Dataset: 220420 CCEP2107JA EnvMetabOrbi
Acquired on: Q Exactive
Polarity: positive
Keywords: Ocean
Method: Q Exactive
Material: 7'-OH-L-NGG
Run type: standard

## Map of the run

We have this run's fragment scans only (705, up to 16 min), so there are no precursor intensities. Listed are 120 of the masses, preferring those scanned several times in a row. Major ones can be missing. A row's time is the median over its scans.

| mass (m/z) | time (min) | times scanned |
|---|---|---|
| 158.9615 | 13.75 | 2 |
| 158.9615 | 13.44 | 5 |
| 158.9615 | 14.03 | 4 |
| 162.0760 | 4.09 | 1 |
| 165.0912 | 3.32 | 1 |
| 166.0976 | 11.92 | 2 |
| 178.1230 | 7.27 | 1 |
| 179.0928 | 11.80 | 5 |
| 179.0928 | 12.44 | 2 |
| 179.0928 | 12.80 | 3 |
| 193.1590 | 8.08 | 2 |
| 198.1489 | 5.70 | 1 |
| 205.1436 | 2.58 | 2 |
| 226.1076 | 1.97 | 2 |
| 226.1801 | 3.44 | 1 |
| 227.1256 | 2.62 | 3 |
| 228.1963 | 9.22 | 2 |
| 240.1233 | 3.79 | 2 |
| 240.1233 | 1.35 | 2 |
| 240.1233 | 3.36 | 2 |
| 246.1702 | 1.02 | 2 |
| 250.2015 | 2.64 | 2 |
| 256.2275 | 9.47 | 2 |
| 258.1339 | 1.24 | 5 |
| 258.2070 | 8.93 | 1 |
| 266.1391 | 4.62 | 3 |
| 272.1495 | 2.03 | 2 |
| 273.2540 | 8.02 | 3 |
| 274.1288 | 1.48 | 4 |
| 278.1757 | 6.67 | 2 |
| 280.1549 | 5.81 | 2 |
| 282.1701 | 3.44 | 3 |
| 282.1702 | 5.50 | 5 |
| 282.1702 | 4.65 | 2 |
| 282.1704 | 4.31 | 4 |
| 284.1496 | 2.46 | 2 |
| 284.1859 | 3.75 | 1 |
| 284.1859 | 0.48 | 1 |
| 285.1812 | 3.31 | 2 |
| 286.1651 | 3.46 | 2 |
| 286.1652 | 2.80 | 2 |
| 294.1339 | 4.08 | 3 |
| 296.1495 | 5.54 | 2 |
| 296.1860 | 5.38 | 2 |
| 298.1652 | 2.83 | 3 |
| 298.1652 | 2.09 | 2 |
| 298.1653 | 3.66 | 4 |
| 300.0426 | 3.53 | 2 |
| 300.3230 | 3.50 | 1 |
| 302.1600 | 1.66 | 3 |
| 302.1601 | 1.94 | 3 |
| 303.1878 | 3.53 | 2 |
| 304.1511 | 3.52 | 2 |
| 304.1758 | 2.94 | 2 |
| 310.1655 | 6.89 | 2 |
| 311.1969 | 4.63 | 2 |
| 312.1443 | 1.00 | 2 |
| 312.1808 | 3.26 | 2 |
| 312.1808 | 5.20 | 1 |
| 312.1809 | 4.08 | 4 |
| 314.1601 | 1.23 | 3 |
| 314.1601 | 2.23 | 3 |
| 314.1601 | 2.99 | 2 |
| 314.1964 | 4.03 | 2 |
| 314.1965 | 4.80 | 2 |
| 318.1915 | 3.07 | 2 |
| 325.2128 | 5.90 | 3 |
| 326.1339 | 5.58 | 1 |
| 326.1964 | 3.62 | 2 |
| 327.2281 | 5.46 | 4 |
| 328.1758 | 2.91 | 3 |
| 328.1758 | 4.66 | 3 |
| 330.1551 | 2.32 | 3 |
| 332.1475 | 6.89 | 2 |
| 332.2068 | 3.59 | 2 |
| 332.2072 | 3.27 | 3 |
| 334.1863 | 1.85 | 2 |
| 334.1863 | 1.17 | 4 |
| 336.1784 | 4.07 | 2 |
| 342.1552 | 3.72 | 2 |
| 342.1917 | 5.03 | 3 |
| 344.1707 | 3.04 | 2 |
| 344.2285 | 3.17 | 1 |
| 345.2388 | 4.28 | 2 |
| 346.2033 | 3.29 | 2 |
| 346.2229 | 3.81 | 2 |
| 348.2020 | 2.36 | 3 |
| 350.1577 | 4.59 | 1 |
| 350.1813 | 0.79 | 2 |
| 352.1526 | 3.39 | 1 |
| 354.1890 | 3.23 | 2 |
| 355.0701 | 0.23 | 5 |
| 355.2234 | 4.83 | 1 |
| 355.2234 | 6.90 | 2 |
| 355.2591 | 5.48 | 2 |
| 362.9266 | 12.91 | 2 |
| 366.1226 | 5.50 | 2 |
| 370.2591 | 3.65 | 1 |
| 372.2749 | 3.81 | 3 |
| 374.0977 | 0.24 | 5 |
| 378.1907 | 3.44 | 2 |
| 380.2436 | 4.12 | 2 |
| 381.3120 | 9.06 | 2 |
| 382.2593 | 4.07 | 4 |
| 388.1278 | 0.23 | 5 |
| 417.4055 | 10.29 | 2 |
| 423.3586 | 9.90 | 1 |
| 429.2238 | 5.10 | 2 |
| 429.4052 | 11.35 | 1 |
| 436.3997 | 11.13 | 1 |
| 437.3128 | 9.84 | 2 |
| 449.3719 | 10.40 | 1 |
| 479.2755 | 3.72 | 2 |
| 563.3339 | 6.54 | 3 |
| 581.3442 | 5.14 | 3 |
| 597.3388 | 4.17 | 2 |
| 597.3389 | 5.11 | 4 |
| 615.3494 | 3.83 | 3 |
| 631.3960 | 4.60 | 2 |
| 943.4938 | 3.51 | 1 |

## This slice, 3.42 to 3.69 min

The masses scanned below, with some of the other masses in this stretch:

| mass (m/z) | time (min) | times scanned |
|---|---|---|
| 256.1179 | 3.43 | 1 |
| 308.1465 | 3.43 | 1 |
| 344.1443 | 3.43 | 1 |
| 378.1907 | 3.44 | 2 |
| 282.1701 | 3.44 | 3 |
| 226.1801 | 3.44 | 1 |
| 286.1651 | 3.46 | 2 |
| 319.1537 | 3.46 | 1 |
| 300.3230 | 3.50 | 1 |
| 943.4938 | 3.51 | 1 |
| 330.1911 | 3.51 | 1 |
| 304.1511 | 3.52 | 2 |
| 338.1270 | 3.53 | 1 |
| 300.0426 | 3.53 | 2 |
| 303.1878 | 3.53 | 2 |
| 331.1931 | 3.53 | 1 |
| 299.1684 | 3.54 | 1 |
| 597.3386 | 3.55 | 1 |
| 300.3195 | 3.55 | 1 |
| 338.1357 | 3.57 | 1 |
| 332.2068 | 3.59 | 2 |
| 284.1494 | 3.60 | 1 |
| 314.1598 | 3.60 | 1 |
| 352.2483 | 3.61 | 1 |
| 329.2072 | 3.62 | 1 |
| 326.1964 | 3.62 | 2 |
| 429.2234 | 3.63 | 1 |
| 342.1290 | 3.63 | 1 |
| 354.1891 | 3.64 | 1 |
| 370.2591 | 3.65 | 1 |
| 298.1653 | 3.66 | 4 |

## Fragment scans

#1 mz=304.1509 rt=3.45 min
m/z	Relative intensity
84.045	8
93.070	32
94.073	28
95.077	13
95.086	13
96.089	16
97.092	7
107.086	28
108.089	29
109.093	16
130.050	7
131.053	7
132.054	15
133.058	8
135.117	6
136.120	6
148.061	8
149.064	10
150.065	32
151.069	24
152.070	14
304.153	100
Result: Ion formula probably C15H23NNaO4+. This ion alone may not settle the call.

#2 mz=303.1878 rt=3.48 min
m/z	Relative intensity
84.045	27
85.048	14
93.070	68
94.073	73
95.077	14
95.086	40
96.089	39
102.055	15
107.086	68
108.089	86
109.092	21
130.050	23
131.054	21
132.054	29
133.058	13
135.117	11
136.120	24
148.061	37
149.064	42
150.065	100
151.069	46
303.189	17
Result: Fragments with one fitting formula: 135.117 C10H15+, 107.086 C8H11+, 102.055 C4H8NO2+, 95.086 C7H11+, 93.070 C7H9+, 84.045 C4H6NO+. No formula scored well. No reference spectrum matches.

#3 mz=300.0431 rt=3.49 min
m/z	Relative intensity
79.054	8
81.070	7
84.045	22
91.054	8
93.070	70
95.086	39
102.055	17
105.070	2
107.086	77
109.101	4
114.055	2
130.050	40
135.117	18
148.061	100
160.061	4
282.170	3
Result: Fragments with one fitting formula: 148.061 C5H10NO4+, 95.086 C7H11+, 93.070 C7H9+, 91.054 C7H7+, 84.045 C4H6NO+, 81.070 C6H9+, 79.054 C6H7+. No formula scored well. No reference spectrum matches.

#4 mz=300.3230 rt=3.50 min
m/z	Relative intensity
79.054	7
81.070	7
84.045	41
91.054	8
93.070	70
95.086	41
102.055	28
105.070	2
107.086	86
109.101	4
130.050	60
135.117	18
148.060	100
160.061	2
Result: Fragments with one fitting formula: 95.086 C7H11+, 93.070 C7H9+, 91.054 C7H7+, 84.045 C4H6NO+, 81.070 C6H9+, 79.054 C6H7+. No formula scored well. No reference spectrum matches.

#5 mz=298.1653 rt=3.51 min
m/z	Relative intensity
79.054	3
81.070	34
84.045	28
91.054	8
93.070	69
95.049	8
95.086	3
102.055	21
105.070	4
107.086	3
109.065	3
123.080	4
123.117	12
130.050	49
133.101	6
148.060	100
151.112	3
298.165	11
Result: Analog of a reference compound (CC(=CCNC(CCC(=O)O)C(=O)O)CCC=C(C)C(=O)O); mass difference -15.9949, -O. So [M+H]+ of C15H23NO5. Probably one oxygen fewer (a deoxy form); the site is not known. The formula is firmer than the structure.
Peaks:
  298.165 C15H24NO5+ precursor
  151.112 C10H15O+ (loss of C5H9NO4)
  148.060 C5H10NO4+ (loss of C10H14O)
  133.101 C10H13+ (loss of C5H11NO5)
  123.117 C9H15+ (loss of C6H9NO5)
  123.080 C8H11O+ (loss of C7H13NO4)
  109.065 C7H9O+ (loss of C8H15NO4)
  107.086 C8H11+ (loss of C7H13NO5)
  105.070 C8H9+ (loss of C7H15NO5)
  102.055 C4H8NO2+ (loss of C11H16O3)
  95.086 C7H11+
  95.049 C6H7O+
  93.070 C7H9+
  91.054 C7H7+
  84.045 C4H6NO+
  81.070 C6H9+
  79.054 C6H7+

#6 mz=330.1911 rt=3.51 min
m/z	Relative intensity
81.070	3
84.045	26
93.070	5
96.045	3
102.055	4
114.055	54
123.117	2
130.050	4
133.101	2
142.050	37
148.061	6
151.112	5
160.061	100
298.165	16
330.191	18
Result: Likely formula C16H27NO6 ([M+H]+, ion C16H28NO6+). (p = 0.95). Class: Carboxylic acids and derivatives.
Peaks:
  330.191 C16H28NO6+ precursor
  298.165 C15H24NO5+ (loss of CH4O)
  160.061 C6H10NO4+ (loss of C10H18O2)
  151.112 C10H15O+ (loss of C6H13NO5)
  148.061 C5H10NO4+ (loss of C11H18O2)
  142.050 C6H8NO3+ (loss of C10H20O3)
  114.055 C5H8NO2+
  93.070 C7H9+
  84.045 C4H6NO+

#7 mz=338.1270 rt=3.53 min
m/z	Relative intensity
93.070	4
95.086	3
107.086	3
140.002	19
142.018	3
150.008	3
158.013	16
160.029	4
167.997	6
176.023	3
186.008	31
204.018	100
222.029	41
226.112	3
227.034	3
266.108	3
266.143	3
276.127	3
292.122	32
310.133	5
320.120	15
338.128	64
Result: Likely metal adduct ion. (p = 0.57)

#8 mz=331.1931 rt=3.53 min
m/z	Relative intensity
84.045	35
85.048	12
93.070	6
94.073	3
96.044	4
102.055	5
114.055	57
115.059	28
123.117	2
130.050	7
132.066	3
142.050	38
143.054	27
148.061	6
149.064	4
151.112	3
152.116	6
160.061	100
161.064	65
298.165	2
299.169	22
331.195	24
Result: Fragments with one fitting formula: 114.055 C5H8NO2+, 102.055 C4H8NO2+, 93.070 C7H9+, 84.045 C4H6NO+. No formula scored well. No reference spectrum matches.

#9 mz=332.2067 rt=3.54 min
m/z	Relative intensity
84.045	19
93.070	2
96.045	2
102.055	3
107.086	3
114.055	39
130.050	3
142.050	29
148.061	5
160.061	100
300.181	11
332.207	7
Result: Likely formula C16H29NO6 ([M+H]+, ion C16H30NO6+). (p = 0.99). Class: Carboxylic acids and derivatives.
Peaks:
  332.207 C16H30NO6+ precursor
  300.181 C15H26NO5+ (loss of CH4O)
  160.061 C6H10NO4+ (loss of C10H20O2)
  148.061 C5H10NO4+ (loss of C11H20O2)
  142.050 C6H8NO3+ (loss of C10H22O3)
  114.055 C5H8NO2+
  84.045 C4H6NO+

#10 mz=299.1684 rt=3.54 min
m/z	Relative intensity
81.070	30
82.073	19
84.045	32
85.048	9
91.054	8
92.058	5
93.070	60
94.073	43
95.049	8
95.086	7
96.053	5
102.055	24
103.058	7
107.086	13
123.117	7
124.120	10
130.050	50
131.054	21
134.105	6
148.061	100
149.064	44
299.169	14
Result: Likely formula C15H23NO5 ([M+H]+, ion C15H24NO5+). (p = 0.77) Class: Carboxylic acids and derivatives. The selected precursor is its M+1 isotope peak.

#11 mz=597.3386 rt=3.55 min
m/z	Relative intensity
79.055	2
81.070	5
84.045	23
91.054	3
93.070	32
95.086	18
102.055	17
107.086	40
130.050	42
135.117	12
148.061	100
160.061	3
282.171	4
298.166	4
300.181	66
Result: Ion formula probably C30H49N2O10+. (p = 0.81).
Peaks:
  300.181 C15H26NO5+
  148.061 C5H10NO4+
  135.117 C10H15+
  107.086 C8H11+
  102.055 C4H8NO2+
  95.086 C7H11+
  93.070 C7H9+
  84.045 C4H6NO+
  81.070 C6H9+

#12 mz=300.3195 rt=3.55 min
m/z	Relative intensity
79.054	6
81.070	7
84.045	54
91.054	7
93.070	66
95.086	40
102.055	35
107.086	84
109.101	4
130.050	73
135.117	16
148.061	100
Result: Fragments with one fitting formula: 95.086 C7H11+, 93.070 C7H9+, 91.054 C7H7+, 84.045 C4H6NO+, 81.070 C6H9+, 79.054 C6H7+. No formula scored well. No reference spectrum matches.

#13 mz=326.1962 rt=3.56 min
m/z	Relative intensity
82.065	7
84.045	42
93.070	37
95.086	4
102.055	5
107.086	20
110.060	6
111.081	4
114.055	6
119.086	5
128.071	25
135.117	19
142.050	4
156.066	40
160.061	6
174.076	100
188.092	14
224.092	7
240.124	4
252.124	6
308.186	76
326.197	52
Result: Ion formula C17H28NO5+; adduct and structure open. (p = 0.97).
Peaks:
  326.197 C17H28NO5+ precursor
  308.186 C17H26NO4+ (loss of H2O)
  252.124 C13H18NO4+ (loss of C4H10O)
  224.092 C11H14NO4+ (loss of C6H14O)
  188.092 C8H14NO4+ (loss of C9H14O)
  174.076 C7H12NO4+ (loss of C10H16O)
  160.061 C6H10NO4+ (loss of C11H18O)
  156.066 C7H10NO3+ (loss of C10H18O2)
  142.050 C6H8NO3+ (loss of C11H20O2)
  135.117 C10H15+ (loss of C7H13NO5)
  128.071 C6H10NO2+ (loss of C11H18O3)
  119.086 C9H11+
  114.055 C5H8NO2+
  111.081 C7H11O+
  110.060 C6H8NO+
  107.086 C8H11+
  102.055 C4H8NO2+
  95.086 C7H11+
  93.070 C7H9+
  84.045 C4H6NO+
  82.065 C5H8N+

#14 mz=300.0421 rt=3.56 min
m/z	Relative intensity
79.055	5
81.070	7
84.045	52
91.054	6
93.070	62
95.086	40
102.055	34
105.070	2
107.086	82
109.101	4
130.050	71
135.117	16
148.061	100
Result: Fragments with one fitting formula: 148.061 C5H10NO4+, 95.086 C7H11+, 93.070 C7H9+, 91.054 C7H7+, 84.045 C4H6NO+, 81.070 C6H9+, 79.055 C6H7+. Candidate ion formulas, none certain: C15H11NO4P+ 0.11. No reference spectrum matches.

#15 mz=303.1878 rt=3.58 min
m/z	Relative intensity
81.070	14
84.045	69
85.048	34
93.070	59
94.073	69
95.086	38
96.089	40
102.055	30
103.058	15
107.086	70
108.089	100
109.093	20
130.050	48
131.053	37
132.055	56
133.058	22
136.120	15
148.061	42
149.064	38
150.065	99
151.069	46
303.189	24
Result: Fragments with one fitting formula: 107.086 C8H11+, 102.055 C4H8NO2+, 95.086 C7H11+, 93.070 C7H9+, 84.045 C4H6NO+, 81.070 C6H9+. No formula scored well. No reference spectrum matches.

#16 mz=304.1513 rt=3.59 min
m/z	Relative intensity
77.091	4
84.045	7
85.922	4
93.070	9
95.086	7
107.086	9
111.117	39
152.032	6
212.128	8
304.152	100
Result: Fragments with one fitting formula: 111.117 C8H15+, 107.086 C8H11+, 95.086 C7H11+, 93.070 C7H9+, 84.045 C4H6NO+. Candidate ion formulas, none certain: C13H26N3OS2+ 0.15. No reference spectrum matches.

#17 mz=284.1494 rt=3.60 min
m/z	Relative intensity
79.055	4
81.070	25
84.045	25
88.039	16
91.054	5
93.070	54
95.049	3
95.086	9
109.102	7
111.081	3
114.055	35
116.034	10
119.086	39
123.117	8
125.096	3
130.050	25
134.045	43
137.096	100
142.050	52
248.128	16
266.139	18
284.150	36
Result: Ion formula C14H22NO5+; adduct and structure open. (p = 1.00). Class: Carboxylic acids and derivatives.
Peaks:
  284.150 C14H22NO5+ precursor
  266.139 C14H20NO4+ (loss of H2O)
  248.128 C14H18NO3+ (loss of 2 H2O)
  142.050 C6H8NO3+ (loss of C8H14O2)
  137.096 C9H13O+ (loss of C5H9NO4)
  134.045 C4H8NO4+ (loss of C10H14O)
  123.117 C9H15+ (loss of C5H7NO5)
  119.086 C9H11+ (loss of C5H11NO5)
  116.034 C4H6NO3+ (loss of C10H16O2)
  114.055 C5H8NO2+ (loss of C9H14O3)
  109.102 C8H13+ (loss of C6H9NO5)
  95.086 C7H11+ (loss of C7H11NO5)
  93.070 C7H9+ (loss of C7H13NO5)
  91.054 C7H7+ (loss of C7H15NO5)
  88.039 C3H6NO2+ (loss of C11H16O3)
  84.045 C4H6NO+
  81.070 C6H9+

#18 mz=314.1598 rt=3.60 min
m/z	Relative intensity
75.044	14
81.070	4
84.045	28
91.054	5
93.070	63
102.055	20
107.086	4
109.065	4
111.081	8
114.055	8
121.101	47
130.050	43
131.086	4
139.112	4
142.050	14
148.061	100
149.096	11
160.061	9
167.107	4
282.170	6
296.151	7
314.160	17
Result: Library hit: CC(=CCNC(CCC(=O)O)C(=O)O)CCC=C(C)C(=O)O; C15H23NO6; [M+H]+. Stereochemistry is not determined.
Peaks:
  314.160 C15H24NO6+ precursor
  167.107 C10H15O2+ (*CC=C(C)CCC=C(C)C(=O)O)
  149.096 C10H13O+ (loss of C5H11NO5)
  148.061 C5H10NO4+ (*NC(CCC(=O)O)C(=O)O)
  139.112 C9H15O+ (loss of C6H9NO5)
  131.086 C10H11+ (loss of C5H13NO6)
  121.101 C9H13+ (loss of C6H11NO6)
  111.081 C7H11O+
  107.086 C8H11+
  102.055 C4H8NO2+
  93.070 C7H9+
  91.054 C7H7+
  84.045 C4H6NO+
  81.070 C6H9+
  75.044 C3H7O2+

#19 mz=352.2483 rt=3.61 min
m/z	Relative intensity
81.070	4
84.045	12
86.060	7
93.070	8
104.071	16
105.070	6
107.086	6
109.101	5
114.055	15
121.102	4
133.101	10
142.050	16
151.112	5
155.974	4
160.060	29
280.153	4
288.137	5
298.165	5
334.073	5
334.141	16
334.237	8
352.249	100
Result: Ion formula C20H34NO4+; adduct and structure open. (p = 0.98).
Peaks:
  352.249 C20H34NO4+ precursor
  334.237 C20H32NO3+ (loss of H2O)
  160.060 C6H10NO4+ (loss of C14H24)
  151.112 C10H15O+
  142.050 C6H8NO3+
  133.101 C10H13+
  121.102 C9H13+
  114.055 C5H8NO2+
  109.101 C8H13+
  107.086 C8H11+
  105.070 C8H9+
  104.071 C4H10NO2+
  93.070 C7H9+
  86.060 C4H8NO+
  84.045 C4H6NO+
  81.070 C6H9+

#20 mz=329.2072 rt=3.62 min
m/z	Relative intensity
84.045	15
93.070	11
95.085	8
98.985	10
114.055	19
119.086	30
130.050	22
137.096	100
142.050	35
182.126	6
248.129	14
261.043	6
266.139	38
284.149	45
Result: Losses from the precursor: C2H7N to 284.149. Candidate ion formulas, none certain: C16H29N2O5+ 0.90. Top candidate: [M+H]+ of C16H28N2O5. Assuming C16H29N2O5+: peaks explained: 284.149 C14H22NO5+, 266.139 C14H20NO4+, 248.129 C14H18NO3+, 142.050 C6H8NO3+, 137.096 C9H13O+, 119.086 C9H11+, 114.055 C5H8NO2+, 95.085 C7H11+, 93.070 C7H9+, 84.045 C4H6NO+. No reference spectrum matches.

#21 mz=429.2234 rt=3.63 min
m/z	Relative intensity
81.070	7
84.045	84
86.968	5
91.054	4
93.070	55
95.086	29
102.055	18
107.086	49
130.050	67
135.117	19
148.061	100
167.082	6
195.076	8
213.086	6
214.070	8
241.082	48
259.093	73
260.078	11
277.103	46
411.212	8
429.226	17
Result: Ion formula probably C20H33N2O8+. (p = 0.76).
Peaks:
  429.226 C20H33N2O8+ precursor
  411.212 C20H31N2O7+ (loss of H2O)
  277.103 C10H17N2O7+ (loss of C10H16O)
  260.078 C10H14NO7+ (loss of C10H19NO)
  259.093 C10H15N2O6+ (loss of C10H18O2)
  241.082 C10H13N2O5+ (loss of C10H20O3)
  167.082 C8H11N2O2+
  148.061 C5H10NO4+
  135.117 C10H15+
  107.086 C8H11+
  102.055 C4H8NO2+
  95.086 C7H11+
  93.070 C7H9+
  84.045 C4H6NO+
  81.070 C6H9+

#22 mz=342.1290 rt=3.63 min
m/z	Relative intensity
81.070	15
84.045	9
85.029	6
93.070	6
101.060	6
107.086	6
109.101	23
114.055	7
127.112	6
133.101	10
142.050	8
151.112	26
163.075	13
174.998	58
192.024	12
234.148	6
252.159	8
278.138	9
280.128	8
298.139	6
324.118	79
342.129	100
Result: Elutes with scan 5, and the two masses fit one molecule, C15H23NO5, as [M+H]+ there and [M+2Na-H]+ here. From this scan alone: Losses from the precursor: H2O to 324.118. Fragments with one fitting formula: 142.050 C6H8NO3+, 133.101 C10H13+, 127.112 C8H15O+, 114.055 C5H8NO2+, 109.101 C8H13+, 107.086 C8H11+, 101.060 C5H9O2+, 93.070 C7H9+, 85.029 C4H5O2+, 84.045 C4H6NO+, 81.070 C6H9+. Candidate ion formulas, none certain: C17H25ClNO2S+ 0.15. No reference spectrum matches.

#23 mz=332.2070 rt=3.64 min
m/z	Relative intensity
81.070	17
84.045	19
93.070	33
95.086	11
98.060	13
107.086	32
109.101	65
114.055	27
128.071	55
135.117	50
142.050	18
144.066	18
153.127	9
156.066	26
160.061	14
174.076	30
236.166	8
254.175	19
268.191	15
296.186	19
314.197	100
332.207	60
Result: Likely formula C16H29NO6 ([M+H]+, ion C16H30NO6+). (p = 0.87).
Peaks:
  332.207 C16H30NO6+ precursor
  314.197 C16H28NO5+ (loss of H2O)
  296.186 C16H26NO4+ (loss of 2 H2O)
  268.191 C15H26NO3+ (loss of CH2O2 + H2O)
  254.175 C14H24NO3+ (loss of C2H6O3)
  236.166 C14H22NO2+
  174.076 C7H12NO4+ (loss of C9H18O2)
  160.061 C6H10NO4+ (loss of C10H20O2)
  156.066 C7H10NO3+ (loss of C9H20O3)
  153.127 C10H17O+ (loss of C6H13NO5)
  144.066 C6H10NO3+ (loss of C10H20O3)
  142.050 C6H8NO3+ (loss of C10H22O3)
  135.117 C10H15+ (loss of C6H15NO6)
  128.071 C6H10NO2+
  114.055 C5H8NO2+
  109.101 C8H13+
  107.086 C8H11+
  98.060 C5H8NO+
  95.086 C7H11+
  93.070 C7H9+
  84.045 C4H6NO+
  81.070 C6H9+

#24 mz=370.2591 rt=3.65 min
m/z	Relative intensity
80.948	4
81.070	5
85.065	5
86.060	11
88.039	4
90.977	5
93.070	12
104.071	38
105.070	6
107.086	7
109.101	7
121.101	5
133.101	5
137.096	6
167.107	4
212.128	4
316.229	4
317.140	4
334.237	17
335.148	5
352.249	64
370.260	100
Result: Ion formula C20H36NO5+; adduct and structure open. (p = 0.99).
Peaks:
  370.260 C20H36NO5+ precursor
  352.249 C20H34NO4+ (loss of H2O)
  334.237 C20H32NO3+ (loss of 2 H2O)
  316.229 C20H30NO2+ (loss of 3 H2O)
  212.128 C11H18NO3+ (loss of C9H18O2)
  167.107 C10H15O2+
  137.096 C9H13O+
  133.101 C10H13+
  121.101 C9H13+
  109.101 C8H13+
  107.086 C8H11+
  105.070 C8H9+
  104.071 C4H10NO2+
  93.070 C7H9+
  88.039 C3H6NO2+
  86.060 C4H8NO+
  85.065 C5H9O+
  81.070 C6H9+

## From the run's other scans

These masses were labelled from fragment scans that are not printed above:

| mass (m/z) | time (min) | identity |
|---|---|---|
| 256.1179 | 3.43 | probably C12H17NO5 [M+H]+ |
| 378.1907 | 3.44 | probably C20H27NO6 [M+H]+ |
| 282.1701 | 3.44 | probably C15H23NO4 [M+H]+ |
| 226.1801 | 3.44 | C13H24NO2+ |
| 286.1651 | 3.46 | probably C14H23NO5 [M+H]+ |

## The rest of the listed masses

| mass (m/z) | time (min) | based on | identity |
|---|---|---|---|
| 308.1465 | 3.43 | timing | probably [M+Na]+ of the molecule that gives 286.1651 (C14H23NO5) |
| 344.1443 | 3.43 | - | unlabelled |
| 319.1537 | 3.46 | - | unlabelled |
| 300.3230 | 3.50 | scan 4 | unlabelled |
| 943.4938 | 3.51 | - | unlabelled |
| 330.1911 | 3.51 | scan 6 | probably C16H27NO6 [M+H]+ |
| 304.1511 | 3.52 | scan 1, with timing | probably [M+Na]+ of the molecule that gives 282.1701 (C15H23NO4) |
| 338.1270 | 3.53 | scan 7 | probably a metal adduct ion |
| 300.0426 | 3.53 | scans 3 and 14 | unlabelled |
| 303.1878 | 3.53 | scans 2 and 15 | unlabelled |
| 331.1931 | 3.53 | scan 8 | unlabelled |
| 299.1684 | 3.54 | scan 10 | perhaps an isotope peak of C15H24NO5+ |
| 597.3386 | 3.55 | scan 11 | tentatively C30H49N2O10+ |
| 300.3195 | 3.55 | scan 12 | unlabelled |
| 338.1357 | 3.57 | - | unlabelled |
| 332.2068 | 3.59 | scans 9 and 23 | probably C16H29NO6 [M+H]+ |
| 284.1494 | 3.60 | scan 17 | C14H22NO5+ |
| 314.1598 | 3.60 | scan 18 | putatively CC(=CCNC(CCC(=O)O)C(=O)O)CCC=C(C)C(=O)O, C15H23NO6 [M+H]+ |
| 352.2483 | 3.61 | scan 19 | C20H34NO4+ |
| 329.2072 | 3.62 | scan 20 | unlabelled |
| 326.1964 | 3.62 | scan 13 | C17H28NO5+ |
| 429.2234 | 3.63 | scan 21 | tentatively C20H33N2O8+ |
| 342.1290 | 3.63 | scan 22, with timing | probably [M+2Na-H]+ of the molecule that gives 298.1653 (C15H23NO5) |
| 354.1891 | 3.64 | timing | probably [M+Na]+ of the molecule that gives 332.2068 (C16H29NO6) |
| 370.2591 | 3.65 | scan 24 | C20H36NO5+ |
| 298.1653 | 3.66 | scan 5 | probably C15H23NO5 [M+H]+ |

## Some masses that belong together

- At 3.44 min, 2 masses probably come from one molecule, C15H23NO4: 282.1701 [M+H]+ and 304.1511 [M+Na]+.
- At 3.46 min, 2 masses probably come from one molecule, C14H23NO5: 286.1651 [M+H]+ and 308.1465 [M+Na]+.
- At 3.59 min, 2 masses probably come from one molecule, C16H29NO6: 332.2068 [M+H]+ and 354.1891 [M+Na]+.
- At 3.66 min, 2 masses probably come from one molecule, C15H23NO5: 298.1653 [M+H]+ and 342.1290 [M+2Na-H]+.